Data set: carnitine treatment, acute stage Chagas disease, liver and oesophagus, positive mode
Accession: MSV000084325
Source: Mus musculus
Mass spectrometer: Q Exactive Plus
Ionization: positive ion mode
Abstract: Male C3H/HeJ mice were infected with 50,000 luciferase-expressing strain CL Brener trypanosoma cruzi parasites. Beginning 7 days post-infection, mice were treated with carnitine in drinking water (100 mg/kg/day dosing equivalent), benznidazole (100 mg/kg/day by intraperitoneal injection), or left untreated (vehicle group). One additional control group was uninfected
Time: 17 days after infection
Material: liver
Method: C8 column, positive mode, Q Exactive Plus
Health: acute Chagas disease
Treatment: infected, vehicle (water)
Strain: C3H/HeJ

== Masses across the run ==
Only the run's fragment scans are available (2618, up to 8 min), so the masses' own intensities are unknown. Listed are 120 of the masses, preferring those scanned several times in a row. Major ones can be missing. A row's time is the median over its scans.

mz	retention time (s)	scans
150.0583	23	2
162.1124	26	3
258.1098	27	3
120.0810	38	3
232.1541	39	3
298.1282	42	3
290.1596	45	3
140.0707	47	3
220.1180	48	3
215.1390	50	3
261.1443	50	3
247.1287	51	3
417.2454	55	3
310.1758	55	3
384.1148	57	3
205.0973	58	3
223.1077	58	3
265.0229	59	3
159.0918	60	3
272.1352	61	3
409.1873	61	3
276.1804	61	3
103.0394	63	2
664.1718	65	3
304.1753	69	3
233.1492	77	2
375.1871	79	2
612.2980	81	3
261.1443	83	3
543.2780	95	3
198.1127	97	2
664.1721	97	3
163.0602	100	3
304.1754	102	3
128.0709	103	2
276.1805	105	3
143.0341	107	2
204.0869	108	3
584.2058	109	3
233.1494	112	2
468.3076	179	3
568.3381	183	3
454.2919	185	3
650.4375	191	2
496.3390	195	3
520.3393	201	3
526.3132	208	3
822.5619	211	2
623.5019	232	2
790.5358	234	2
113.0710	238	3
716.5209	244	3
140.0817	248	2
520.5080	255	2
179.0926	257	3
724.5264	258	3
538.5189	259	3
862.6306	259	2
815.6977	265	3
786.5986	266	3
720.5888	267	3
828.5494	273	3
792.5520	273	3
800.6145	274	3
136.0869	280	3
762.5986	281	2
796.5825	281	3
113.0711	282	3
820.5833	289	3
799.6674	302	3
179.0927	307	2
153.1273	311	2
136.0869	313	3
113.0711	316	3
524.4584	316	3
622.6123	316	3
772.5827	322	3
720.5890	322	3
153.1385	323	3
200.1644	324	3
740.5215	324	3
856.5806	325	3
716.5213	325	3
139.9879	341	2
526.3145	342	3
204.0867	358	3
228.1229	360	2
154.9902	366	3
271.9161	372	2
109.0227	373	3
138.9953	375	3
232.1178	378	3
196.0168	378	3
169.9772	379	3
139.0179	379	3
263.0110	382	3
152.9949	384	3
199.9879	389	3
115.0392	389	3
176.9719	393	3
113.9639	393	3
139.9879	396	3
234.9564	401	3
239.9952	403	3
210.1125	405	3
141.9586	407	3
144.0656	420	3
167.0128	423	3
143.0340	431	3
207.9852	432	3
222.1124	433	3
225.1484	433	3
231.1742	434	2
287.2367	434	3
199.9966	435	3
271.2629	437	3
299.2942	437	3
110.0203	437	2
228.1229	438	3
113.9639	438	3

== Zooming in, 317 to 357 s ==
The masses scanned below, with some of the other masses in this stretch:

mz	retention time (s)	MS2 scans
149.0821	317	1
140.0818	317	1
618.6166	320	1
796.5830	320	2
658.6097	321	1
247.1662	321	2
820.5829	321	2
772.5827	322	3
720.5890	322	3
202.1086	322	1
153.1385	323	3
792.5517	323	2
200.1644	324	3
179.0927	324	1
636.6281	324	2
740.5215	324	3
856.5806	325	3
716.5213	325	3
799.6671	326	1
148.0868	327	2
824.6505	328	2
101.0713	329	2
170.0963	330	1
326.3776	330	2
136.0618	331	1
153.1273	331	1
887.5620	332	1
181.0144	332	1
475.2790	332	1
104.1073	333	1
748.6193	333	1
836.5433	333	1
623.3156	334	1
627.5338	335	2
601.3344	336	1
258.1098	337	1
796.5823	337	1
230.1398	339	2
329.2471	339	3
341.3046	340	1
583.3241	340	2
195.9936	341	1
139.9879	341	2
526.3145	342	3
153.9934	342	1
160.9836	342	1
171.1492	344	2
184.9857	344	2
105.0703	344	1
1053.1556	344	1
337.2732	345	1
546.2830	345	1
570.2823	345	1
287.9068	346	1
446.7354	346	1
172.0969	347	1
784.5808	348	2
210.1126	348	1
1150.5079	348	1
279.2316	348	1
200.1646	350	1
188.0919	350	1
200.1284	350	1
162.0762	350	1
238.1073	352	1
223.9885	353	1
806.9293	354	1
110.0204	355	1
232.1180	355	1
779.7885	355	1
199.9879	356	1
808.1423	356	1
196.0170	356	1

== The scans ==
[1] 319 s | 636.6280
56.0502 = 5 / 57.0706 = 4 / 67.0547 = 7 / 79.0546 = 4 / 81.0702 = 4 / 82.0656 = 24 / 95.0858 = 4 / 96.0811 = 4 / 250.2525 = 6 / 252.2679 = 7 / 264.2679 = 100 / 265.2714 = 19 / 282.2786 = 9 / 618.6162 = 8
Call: The fragments point to ceramide: Cer 18:1;O2/23:0, C41H81NO3, [M+H]+.
Fragment ions: 56.0502 C3H6N+; 57.0706 C4H9+; 67.0547 C5H7+; 79.0546 C6H7+; 81.0702 C6H9+; 82.0656 C5H8N+; 95.0858 C7H11+; 96.0811 C6H10N+; 250.2525 C17H32N+; 252.2679 C17H34N+; 264.2679 C18H34N+; 282.2786 C18H36NO+; 618.6162 C41H80NO2+ (loss of H2O)

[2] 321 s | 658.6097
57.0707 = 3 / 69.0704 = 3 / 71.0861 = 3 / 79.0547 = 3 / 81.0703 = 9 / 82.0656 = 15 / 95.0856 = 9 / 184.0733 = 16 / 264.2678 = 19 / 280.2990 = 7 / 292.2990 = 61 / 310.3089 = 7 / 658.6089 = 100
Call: Comes out with scan 1, and the two masses fit one molecule, C41H81NO3, as [M+H]+ there and [M+Na]+ here. That would make the ion C41H81NNaO3+.
Fragment ions: 57.0707 C4H9+; 69.0704 C5H9+; 71.0861 C5H11+; 79.0547 C6H7+; 81.0703 C6H9+; 82.0656 C5H8N+; 95.0856 C7H11+; 280.2990 C19H38N+; 658.6089 C41H81NNaO3+ (precursor)

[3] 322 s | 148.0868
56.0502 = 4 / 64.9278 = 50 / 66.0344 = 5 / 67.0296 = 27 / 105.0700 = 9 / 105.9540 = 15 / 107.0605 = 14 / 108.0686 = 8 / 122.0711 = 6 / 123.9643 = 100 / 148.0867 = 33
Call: Best ion formula, uncertain: C8H10N3+. Much of the strong signal is not assigned to this ion.

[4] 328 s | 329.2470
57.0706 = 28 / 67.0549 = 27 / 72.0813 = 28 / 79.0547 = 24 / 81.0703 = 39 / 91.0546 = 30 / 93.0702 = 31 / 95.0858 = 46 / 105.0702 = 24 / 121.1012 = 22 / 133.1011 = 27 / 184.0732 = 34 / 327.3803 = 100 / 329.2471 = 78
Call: Fragments with one fitting formula: 133.1011 C10H13+, 121.1012 C9H13+, 105.0702 C8H9+, 95.0858 C7H11+, 93.0702 C7H9+, 91.0546 C7H7+, 81.0703 C6H9+, 79.0547 C6H7+, 72.0813 C4H10N+, 67.0549 C5H7+, 57.0706 C4H9+. Often a marker: 91.0546 (benzyl or tropylium); isomers are possible. No confident formula. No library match.

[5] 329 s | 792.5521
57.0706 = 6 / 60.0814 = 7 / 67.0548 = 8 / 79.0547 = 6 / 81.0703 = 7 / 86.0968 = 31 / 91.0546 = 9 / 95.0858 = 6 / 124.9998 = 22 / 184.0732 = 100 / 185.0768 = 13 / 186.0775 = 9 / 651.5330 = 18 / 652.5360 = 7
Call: Best ion formula, uncertain: C45H79NO8P+. (p = 0.85). Likely class: Glycerophospholipids.
Fragment ions: 57.0706 C4H9+; 60.0814 C3H10N+; 67.0548 C5H7+; 79.0547 C6H7+; 81.0703 C6H9+; 86.0968 C5H12N+; 91.0546 C7H7+; 95.0858 C7H11+; 124.9998 C2H6O4P+; 184.0732 C5H15NO4P+

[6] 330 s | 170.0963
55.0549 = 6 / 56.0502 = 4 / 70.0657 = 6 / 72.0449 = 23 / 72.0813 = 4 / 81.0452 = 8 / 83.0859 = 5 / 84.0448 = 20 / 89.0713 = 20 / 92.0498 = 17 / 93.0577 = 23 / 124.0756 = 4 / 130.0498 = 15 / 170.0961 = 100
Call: Ion formula C12H12N+; adduct and structure open.

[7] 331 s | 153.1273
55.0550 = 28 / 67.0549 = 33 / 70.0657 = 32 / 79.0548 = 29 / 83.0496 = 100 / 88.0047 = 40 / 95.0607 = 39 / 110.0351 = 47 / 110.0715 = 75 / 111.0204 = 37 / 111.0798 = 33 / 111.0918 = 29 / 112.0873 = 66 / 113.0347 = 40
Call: Neutral losses: C3H6 to 111.0798. Fragments with one fitting formula: 111.0918 C6H11N2+, 95.0607 C5H7N2+, 83.0496 C5H7O+, 79.0548 C6H7+, 67.0549 C5H7+, 55.0550 C4H7+. No confident formula. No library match.

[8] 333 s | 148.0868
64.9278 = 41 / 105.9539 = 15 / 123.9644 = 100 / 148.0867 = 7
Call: Best ion formula, uncertain: C8H10N3+. Possibly formed in the source. Much of the strong signal is not assigned to this ion.

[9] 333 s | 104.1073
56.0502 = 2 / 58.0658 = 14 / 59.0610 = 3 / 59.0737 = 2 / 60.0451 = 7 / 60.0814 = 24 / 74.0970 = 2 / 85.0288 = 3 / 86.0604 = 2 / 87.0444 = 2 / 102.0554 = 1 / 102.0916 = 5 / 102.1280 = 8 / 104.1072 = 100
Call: Best ion formula, uncertain: C5H14NO+. Possibly formed in the source. (p = 0.83).
Fragment ions: 56.0502 C3H6N+; 58.0658 C3H8N+ (loss of C2H6O); 60.0451 C2H6NO+ (loss of C3H8); 60.0814 C3H10N+ (loss of C2H4O); 74.0970 C4H12N+ (loss of CH2O); 104.1072 C5H14NO+ (precursor)

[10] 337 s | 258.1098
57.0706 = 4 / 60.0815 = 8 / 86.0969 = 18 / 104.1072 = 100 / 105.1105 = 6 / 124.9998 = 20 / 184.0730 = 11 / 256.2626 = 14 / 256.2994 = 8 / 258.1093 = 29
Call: Best ion formula, uncertain: C8H21NO6P+. (p = 0.65).
Fragment ions: 57.0706 C4H9+; 60.0815 C3H10N+; 86.0969 C5H12N+; 104.1072 C5H14NO+; 124.9998 C2H6O4P+; 184.0730 C5H15NO4P+ (loss of C3H6O2); 258.1093 C8H21NO6P+ (precursor)

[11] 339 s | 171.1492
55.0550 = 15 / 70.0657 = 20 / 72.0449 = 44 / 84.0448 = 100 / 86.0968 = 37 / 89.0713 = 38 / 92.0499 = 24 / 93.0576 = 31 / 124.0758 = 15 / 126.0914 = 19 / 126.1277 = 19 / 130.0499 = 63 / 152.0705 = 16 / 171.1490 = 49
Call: Best ion formula, uncertain: C9H19N2O+. (p = 0.57).
Fragment ions: 55.0550 C4H7+; 70.0657 C4H8N+; 72.0449 C3H6NO+ (loss of C6H13N); 84.0448 C4H6NO+ (loss of C5H13N); 86.0968 C5H12N+ (loss of C4H7NO); 89.0713 C3H9N2O+ (loss of C6H10); 92.0499 C6H6N+; 93.0576 C6H7N+•; 126.0914 C7H12NO+ (loss of C2H7N); 126.1277 C8H16N+ (loss of CH3NO); 171.1490 C9H19N2O+ (precursor)

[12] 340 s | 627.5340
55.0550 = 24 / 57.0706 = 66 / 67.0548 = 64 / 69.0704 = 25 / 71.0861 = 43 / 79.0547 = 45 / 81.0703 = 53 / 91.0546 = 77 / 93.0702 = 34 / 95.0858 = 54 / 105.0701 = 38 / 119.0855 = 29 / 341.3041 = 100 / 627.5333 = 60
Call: Best ion formula, uncertain: C41H71O4+. (p = 0.51).
Fragment ions: 55.0550 C4H7+; 57.0706 C4H9+; 67.0548 C5H7+; 69.0704 C5H9+; 71.0861 C5H11+; 79.0547 C6H7+; 81.0703 C6H9+; 91.0546 C7H7+; 93.0702 C7H9+; 95.0858 C7H11+; 105.0701 C8H9+; 119.0855 C9H11+; 341.3041 C21H41O3+; 627.5333 C41H71O4+ (precursor)

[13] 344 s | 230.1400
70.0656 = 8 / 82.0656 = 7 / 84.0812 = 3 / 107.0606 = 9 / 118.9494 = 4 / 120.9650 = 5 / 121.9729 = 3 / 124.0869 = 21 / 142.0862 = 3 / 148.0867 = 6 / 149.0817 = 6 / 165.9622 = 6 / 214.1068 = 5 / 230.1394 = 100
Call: Best ion formula, uncertain: C12H16N5+. (p = 0.89). Likely class: Diazines. A better scan would help confirm this.
Fragment ions: 70.0656 C4H8N+; 82.0656 C5H8N+; 84.0812 C5H10N+; 107.0606 C6H7N2+; 124.0869 C6H10N3+; 148.0867 C8H10N3+ (loss of C4H6N2); 149.0817 C7H9N4+ (loss of C5H7N); 230.1394 C12H16N5+ (precursor)

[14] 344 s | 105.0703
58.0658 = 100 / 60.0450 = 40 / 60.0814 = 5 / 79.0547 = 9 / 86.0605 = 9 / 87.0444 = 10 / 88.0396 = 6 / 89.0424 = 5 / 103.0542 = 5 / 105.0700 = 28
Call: Best ion formula, uncertain: C8H9+. Possibly formed in the source. Much of the strong signal is not assigned to this ion.

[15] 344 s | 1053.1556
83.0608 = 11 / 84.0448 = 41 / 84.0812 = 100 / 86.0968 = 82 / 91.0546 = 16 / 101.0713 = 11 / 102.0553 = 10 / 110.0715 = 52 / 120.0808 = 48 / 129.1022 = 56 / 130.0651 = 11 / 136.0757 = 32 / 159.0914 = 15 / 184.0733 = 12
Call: Fragments with one fitting formula: 159.0914 C10H11N2+, 130.0651 C9H8N+, 120.0808 C8H10N+, 102.0553 C4H8NO2+, 101.0713 C4H9N2O+, 91.0546 C7H7+, 86.0968 C5H12N+, 84.0812 C5H10N+, 84.0448 C4H6NO+, 83.0608 C4H7N2+. Often a marker: 159.0914 (tryptophan immonium), 120.0808 (phenylalanine immonium), 91.0546 (benzyl or tropylium); isomers are possible. No confident formula. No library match.

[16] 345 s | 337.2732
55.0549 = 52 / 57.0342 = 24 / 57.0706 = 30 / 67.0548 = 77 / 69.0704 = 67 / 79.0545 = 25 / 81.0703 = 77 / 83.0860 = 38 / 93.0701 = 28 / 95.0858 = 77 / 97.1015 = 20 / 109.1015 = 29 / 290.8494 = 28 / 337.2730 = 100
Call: Fragments with one fitting formula: 109.1015 C8H13+, 97.1015 C7H13+, 95.0858 C7H11+, 93.0701 C7H9+, 83.0860 C6H11+, 81.0703 C6H9+, 79.0545 C6H7+, 69.0704 C5H9+, 67.0548 C5H7+, 57.0706 C4H9+, 57.0342 C3H5O+, 55.0549 C4H7+. No confident formula. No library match.

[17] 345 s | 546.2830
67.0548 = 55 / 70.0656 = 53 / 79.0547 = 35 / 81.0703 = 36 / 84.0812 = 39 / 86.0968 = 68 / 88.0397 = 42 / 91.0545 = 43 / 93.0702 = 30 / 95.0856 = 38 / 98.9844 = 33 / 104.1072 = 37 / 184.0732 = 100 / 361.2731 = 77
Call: A weak lead: LPS 20:4, C26H44NO9P, [M+H]+. A better scan would help confirm this. (p = 0.51).
Fragment ions: 67.0548 C5H7+; 70.0656 C4H8N+; 79.0547 C6H7+; 81.0703 C6H9+; 84.0812 C5H10N+; 86.0968 C5H12N+; 88.0397 C3H6NO2+; 91.0545 C7H7+; 93.0702 C7H9+; 95.0856 C7H11+; 98.9844 H4O4P+; 104.1072 C5H14NO+; 184.0732 C5H15NO4P+; 361.2731 C23H37O3+

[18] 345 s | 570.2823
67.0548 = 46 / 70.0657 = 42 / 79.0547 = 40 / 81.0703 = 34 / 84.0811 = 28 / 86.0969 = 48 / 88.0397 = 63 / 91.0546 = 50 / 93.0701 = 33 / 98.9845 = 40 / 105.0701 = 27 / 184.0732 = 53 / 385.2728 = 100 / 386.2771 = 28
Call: Ion formula C28H45NO9P+; adduct and structure open. (p = 0.98). Likely class: Glycerophospholipids.
Fragment ions: 67.0548 C5H7+; 70.0657 C4H8N+; 79.0547 C6H7+; 81.0703 C6H9+; 84.0811 C5H10N+; 86.0969 C5H12N+; 88.0397 C3H6NO2+; 91.0546 C7H7+; 93.0701 C7H9+; 98.9845 H4O4P+; 105.0701 C8H9+; 184.0732 C5H15NO4P+

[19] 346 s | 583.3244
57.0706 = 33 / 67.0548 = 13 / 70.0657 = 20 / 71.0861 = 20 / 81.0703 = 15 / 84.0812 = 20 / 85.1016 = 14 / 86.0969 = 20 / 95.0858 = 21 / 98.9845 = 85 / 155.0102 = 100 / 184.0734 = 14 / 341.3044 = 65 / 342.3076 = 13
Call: Fragments with one fitting formula: 95.0858 C7H11+, 86.0969 C5H12N+, 85.1016 C6H13+, 84.0812 C5H10N+, 81.0703 C6H9+, 71.0861 C5H11+, 70.0657 C4H8N+, 67.0548 C5H7+, 57.0706 C4H9+. Often a marker: 84.0812 (lysine or pipecolate immonium), 70.0657 (proline immonium); isomers are possible. No confident formula. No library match.

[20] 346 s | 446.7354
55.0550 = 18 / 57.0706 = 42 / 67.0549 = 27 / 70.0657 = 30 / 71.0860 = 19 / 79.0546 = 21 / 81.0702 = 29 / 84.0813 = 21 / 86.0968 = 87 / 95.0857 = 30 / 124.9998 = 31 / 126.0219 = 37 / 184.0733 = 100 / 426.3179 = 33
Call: Fragments with one fitting formula: 95.0857 C7H11+, 86.0968 C5H12N+, 84.0813 C5H10N+, 81.0702 C6H9+, 79.0546 C6H7+, 71.0860 C5H11+, 70.0657 C4H8N+, 67.0549 C5H7+, 57.0706 C4H9+, 55.0550 C4H7+. Often a marker: 84.0813 (lysine or pipecolate immonium), 70.0657 (proline immonium); isomers are possible. No confident formula. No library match.

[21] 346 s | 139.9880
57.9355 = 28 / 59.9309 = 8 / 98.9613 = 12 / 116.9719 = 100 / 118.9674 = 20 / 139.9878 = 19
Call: Likely inorganic or metal-containing ion. (p = 0.80)

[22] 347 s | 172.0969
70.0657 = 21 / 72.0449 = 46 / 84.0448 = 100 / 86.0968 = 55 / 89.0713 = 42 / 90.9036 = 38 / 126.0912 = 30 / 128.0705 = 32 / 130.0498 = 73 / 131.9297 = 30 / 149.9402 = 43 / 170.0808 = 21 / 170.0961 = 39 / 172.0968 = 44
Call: Likely formula C8H13NO3 ([M+H]+, ion C8H14NO3+). (p = 0.80).
Fragment ions: 70.0657 C4H8N+; 72.0449 C3H6NO+; 84.0448 C4H6NO+ (loss of C4H8O2); 86.0968 C5H12N+ (loss of C3H2O3); 126.0912 C7H12NO+ (loss of CH2O2); 128.0705 C6H10NO2+ (loss of C2H4O); 130.0498 C5H8NO3+ (loss of C3H6); 172.0968 C8H14NO3+ (precursor)

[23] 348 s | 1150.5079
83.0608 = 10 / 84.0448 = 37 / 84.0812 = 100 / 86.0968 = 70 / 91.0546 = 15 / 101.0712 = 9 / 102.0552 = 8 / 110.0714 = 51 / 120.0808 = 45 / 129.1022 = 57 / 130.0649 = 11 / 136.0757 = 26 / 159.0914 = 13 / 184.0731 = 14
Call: Fragments with one fitting formula: 159.0914 C10H11N2+, 130.0649 C9H8N+, 120.0808 C8H10N+, 102.0552 C4H8NO2+, 101.0712 C4H9N2O+, 91.0546 C7H7+, 86.0968 C5H12N+, 84.0812 C5H10N+, 84.0448 C4H6NO+, 83.0608 C4H7N2+. Often a marker: 120.0808 (phenylalanine immonium), 91.0546 (benzyl or tropylium), 84.0812 (lysine or pipecolate immonium); isomers are possible. No confident formula. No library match.

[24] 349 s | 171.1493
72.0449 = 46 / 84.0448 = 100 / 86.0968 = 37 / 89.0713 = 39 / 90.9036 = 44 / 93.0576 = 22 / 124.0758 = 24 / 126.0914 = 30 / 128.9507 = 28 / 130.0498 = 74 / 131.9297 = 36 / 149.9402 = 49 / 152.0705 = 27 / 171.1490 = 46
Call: Likely formula C9H18N2O ([M+H]+, ion C9H19N2O+). A better scan would help confirm this. (p = 0.76).
Fragment ions: 72.0449 C3H6NO+ (loss of C6H13N); 84.0448 C4H6NO+ (loss of C5H13N); 86.0968 C5H12N+ (loss of C4H7NO); 89.0713 C3H9N2O+ (loss of C6H10); 93.0576 C6H7N+•; 126.0914 C7H12NO+ (loss of C2H7N); 171.1490 C9H19N2O+ (precursor)

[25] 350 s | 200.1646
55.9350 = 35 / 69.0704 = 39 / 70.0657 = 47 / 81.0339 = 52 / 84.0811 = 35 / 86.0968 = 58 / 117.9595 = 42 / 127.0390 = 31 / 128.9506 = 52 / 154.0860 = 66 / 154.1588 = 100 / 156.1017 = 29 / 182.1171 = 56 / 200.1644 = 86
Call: Likely formula C11H21NO2 ([M+H]+, ion C11H22NO2+). A better scan would help confirm this. (p = 0.86).
Fragment ions: 69.0704 C5H9+; 70.0657 C4H8N+; 81.0339 C5H5O+; 84.0811 C5H10N+; 86.0968 C5H12N+; 154.1588 C10H20N+ (loss of CH2O2); 156.1017 C8H14NO2+ (loss of C3H8); 200.1644 C11H22NO2+ (precursor)

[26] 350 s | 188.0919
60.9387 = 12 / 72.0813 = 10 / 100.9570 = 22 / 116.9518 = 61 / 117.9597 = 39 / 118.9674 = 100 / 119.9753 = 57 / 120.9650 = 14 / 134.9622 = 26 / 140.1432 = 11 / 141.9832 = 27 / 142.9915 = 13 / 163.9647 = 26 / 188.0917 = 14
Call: Best ion formula, uncertain: C8H14NO4+. This ion alone may not settle the call. Much of the strong signal is not assigned to this ion.

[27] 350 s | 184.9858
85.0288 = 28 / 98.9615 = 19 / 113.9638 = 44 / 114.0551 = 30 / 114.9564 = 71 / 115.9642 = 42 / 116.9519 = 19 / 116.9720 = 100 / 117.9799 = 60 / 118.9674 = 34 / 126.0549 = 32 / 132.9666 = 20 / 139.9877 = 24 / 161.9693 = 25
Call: Likely inorganic or metal-containing ion. (p = 0.80)

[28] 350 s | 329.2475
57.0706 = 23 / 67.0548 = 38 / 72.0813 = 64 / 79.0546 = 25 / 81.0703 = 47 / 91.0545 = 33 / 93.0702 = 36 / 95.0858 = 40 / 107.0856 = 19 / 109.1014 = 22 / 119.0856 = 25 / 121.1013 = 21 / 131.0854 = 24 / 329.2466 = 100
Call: Fragments with one fitting formula: 131.0854 C10H11+, 121.1013 C9H13+, 119.0856 C9H11+, 109.1014 C8H13+, 107.0856 C8H11+, 95.0858 C7H11+, 93.0702 C7H9+, 91.0545 C7H7+, 81.0703 C6H9+, 79.0546 C6H7+, 72.0813 C4H10N+, 67.0548 C5H7+, 57.0706 C4H9+. Often a marker: 91.0545 (benzyl or tropylium); isomers are possible. No confident formula. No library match.

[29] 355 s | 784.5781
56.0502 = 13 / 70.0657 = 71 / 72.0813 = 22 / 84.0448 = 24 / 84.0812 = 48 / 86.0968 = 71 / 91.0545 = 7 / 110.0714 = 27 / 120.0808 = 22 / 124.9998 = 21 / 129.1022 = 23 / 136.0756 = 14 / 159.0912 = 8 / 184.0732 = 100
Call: Fragments with one fitting formula: 159.0912 C10H11N2+, 120.0808 C8H10N+, 91.0545 C7H7+, 86.0968 C5H12N+, 84.0812 C5H10N+, 84.0448 C4H6NO+, 72.0813 C4H10N+, 70.0657 C4H8N+, 56.0502 C3H6N+. Often a marker: 120.0808 (phenylalanine immonium), 84.0812 (lysine or pipecolate immonium), 84.0448 (glutamate or glutamine fragment); isomers are possible. No confident formula. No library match.

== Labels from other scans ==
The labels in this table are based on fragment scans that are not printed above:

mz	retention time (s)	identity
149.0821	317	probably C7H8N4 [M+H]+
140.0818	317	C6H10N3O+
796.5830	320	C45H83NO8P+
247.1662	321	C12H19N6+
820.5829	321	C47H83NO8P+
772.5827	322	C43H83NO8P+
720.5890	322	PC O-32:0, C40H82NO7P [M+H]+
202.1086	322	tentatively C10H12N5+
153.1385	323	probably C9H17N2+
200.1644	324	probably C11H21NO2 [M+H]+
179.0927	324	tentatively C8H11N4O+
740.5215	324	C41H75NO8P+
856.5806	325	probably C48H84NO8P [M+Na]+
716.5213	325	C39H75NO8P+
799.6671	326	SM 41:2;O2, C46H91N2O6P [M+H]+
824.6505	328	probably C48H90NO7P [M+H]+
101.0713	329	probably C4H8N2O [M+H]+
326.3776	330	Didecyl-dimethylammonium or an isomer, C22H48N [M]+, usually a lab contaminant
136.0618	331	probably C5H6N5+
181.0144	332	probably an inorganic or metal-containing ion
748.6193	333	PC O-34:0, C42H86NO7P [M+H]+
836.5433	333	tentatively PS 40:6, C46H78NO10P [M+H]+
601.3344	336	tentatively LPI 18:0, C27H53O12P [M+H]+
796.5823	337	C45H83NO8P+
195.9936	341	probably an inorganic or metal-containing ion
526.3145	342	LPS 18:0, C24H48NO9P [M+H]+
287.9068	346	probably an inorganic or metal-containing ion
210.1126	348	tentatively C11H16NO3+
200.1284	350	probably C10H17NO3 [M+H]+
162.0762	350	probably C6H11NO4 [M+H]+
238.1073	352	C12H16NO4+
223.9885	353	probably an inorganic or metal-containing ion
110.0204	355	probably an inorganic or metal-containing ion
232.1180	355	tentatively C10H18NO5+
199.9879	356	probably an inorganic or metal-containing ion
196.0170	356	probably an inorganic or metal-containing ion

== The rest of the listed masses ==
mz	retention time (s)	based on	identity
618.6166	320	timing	probably [M+H-H2O]+ of the molecule that gives 636.6281 (Cer 18:1;O2/23:0)
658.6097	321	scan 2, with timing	probably [M+Na]+ of the molecule that gives 636.6281 (Cer 18:1;O2/23:0)
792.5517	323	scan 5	tentatively C45H79NO8P+
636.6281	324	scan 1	Cer 18:1;O2/23:0, C41H81NO3 [M+H]+
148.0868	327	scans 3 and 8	tentatively C8H10N3+ (the spectrum may be mixed)
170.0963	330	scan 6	probably C12H12N+
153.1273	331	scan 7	unknown
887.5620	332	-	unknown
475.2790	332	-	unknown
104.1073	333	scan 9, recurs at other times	tentatively C5H14NO+ (perhaps background, or a peak's tail)
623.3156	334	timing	probably [M+Na]+ of the molecule that gives 601.3344 (tentatively LPI 18:0)
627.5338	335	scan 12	tentatively C41H71O4+
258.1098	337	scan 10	tentatively C8H21NO6P+
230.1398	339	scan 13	tentatively C12H16N5+
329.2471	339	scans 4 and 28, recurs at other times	unknown (perhaps background, or a peak's tail)
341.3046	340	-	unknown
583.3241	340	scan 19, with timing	probably [M+H-H2O]+ of the molecule that gives 601.3344 (tentatively LPI 18:0)
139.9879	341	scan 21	probably an inorganic or metal-containing ion
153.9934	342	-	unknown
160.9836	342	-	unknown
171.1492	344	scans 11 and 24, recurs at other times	probably C9H18N2O [M+H]+ (perhaps background, or a peak's tail)
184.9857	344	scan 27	probably an inorganic or metal-containing ion
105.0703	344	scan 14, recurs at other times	tentatively C8H9+ (the spectrum may be mixed) (perhaps background, or a peak's tail)
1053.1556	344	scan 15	unknown
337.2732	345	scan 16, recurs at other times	unknown (perhaps background, or a peak's tail)
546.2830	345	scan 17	tentatively LPS 20:4, C26H44NO9P [M+H]+
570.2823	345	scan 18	C28H45NO9P+
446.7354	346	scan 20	unknown
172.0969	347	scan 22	probably C8H13NO3 [M+H]+
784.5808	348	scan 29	unknown
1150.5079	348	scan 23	unknown
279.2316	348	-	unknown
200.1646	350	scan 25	probably C11H21NO2 [M+H]+
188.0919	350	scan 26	tentatively C8H14NO4+ (the spectrum may be mixed)
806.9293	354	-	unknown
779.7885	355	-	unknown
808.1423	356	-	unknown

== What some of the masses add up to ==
- At 324 s, 3 masses probably come from one molecule, Cer 18:1;O2/23:0 (C41H81NO3): 636.6281 [M+H]+, 658.6097 [M+Na]+ and 618.6166 [M+H-H2O]+.
- At 336 s, 3 masses probably come from one molecule, tentatively LPI 18:0 (C27H53O12P): 601.3344 [M+H]+, 623.3156 [M+Na]+ and 583.3241 [M+H-H2O]+.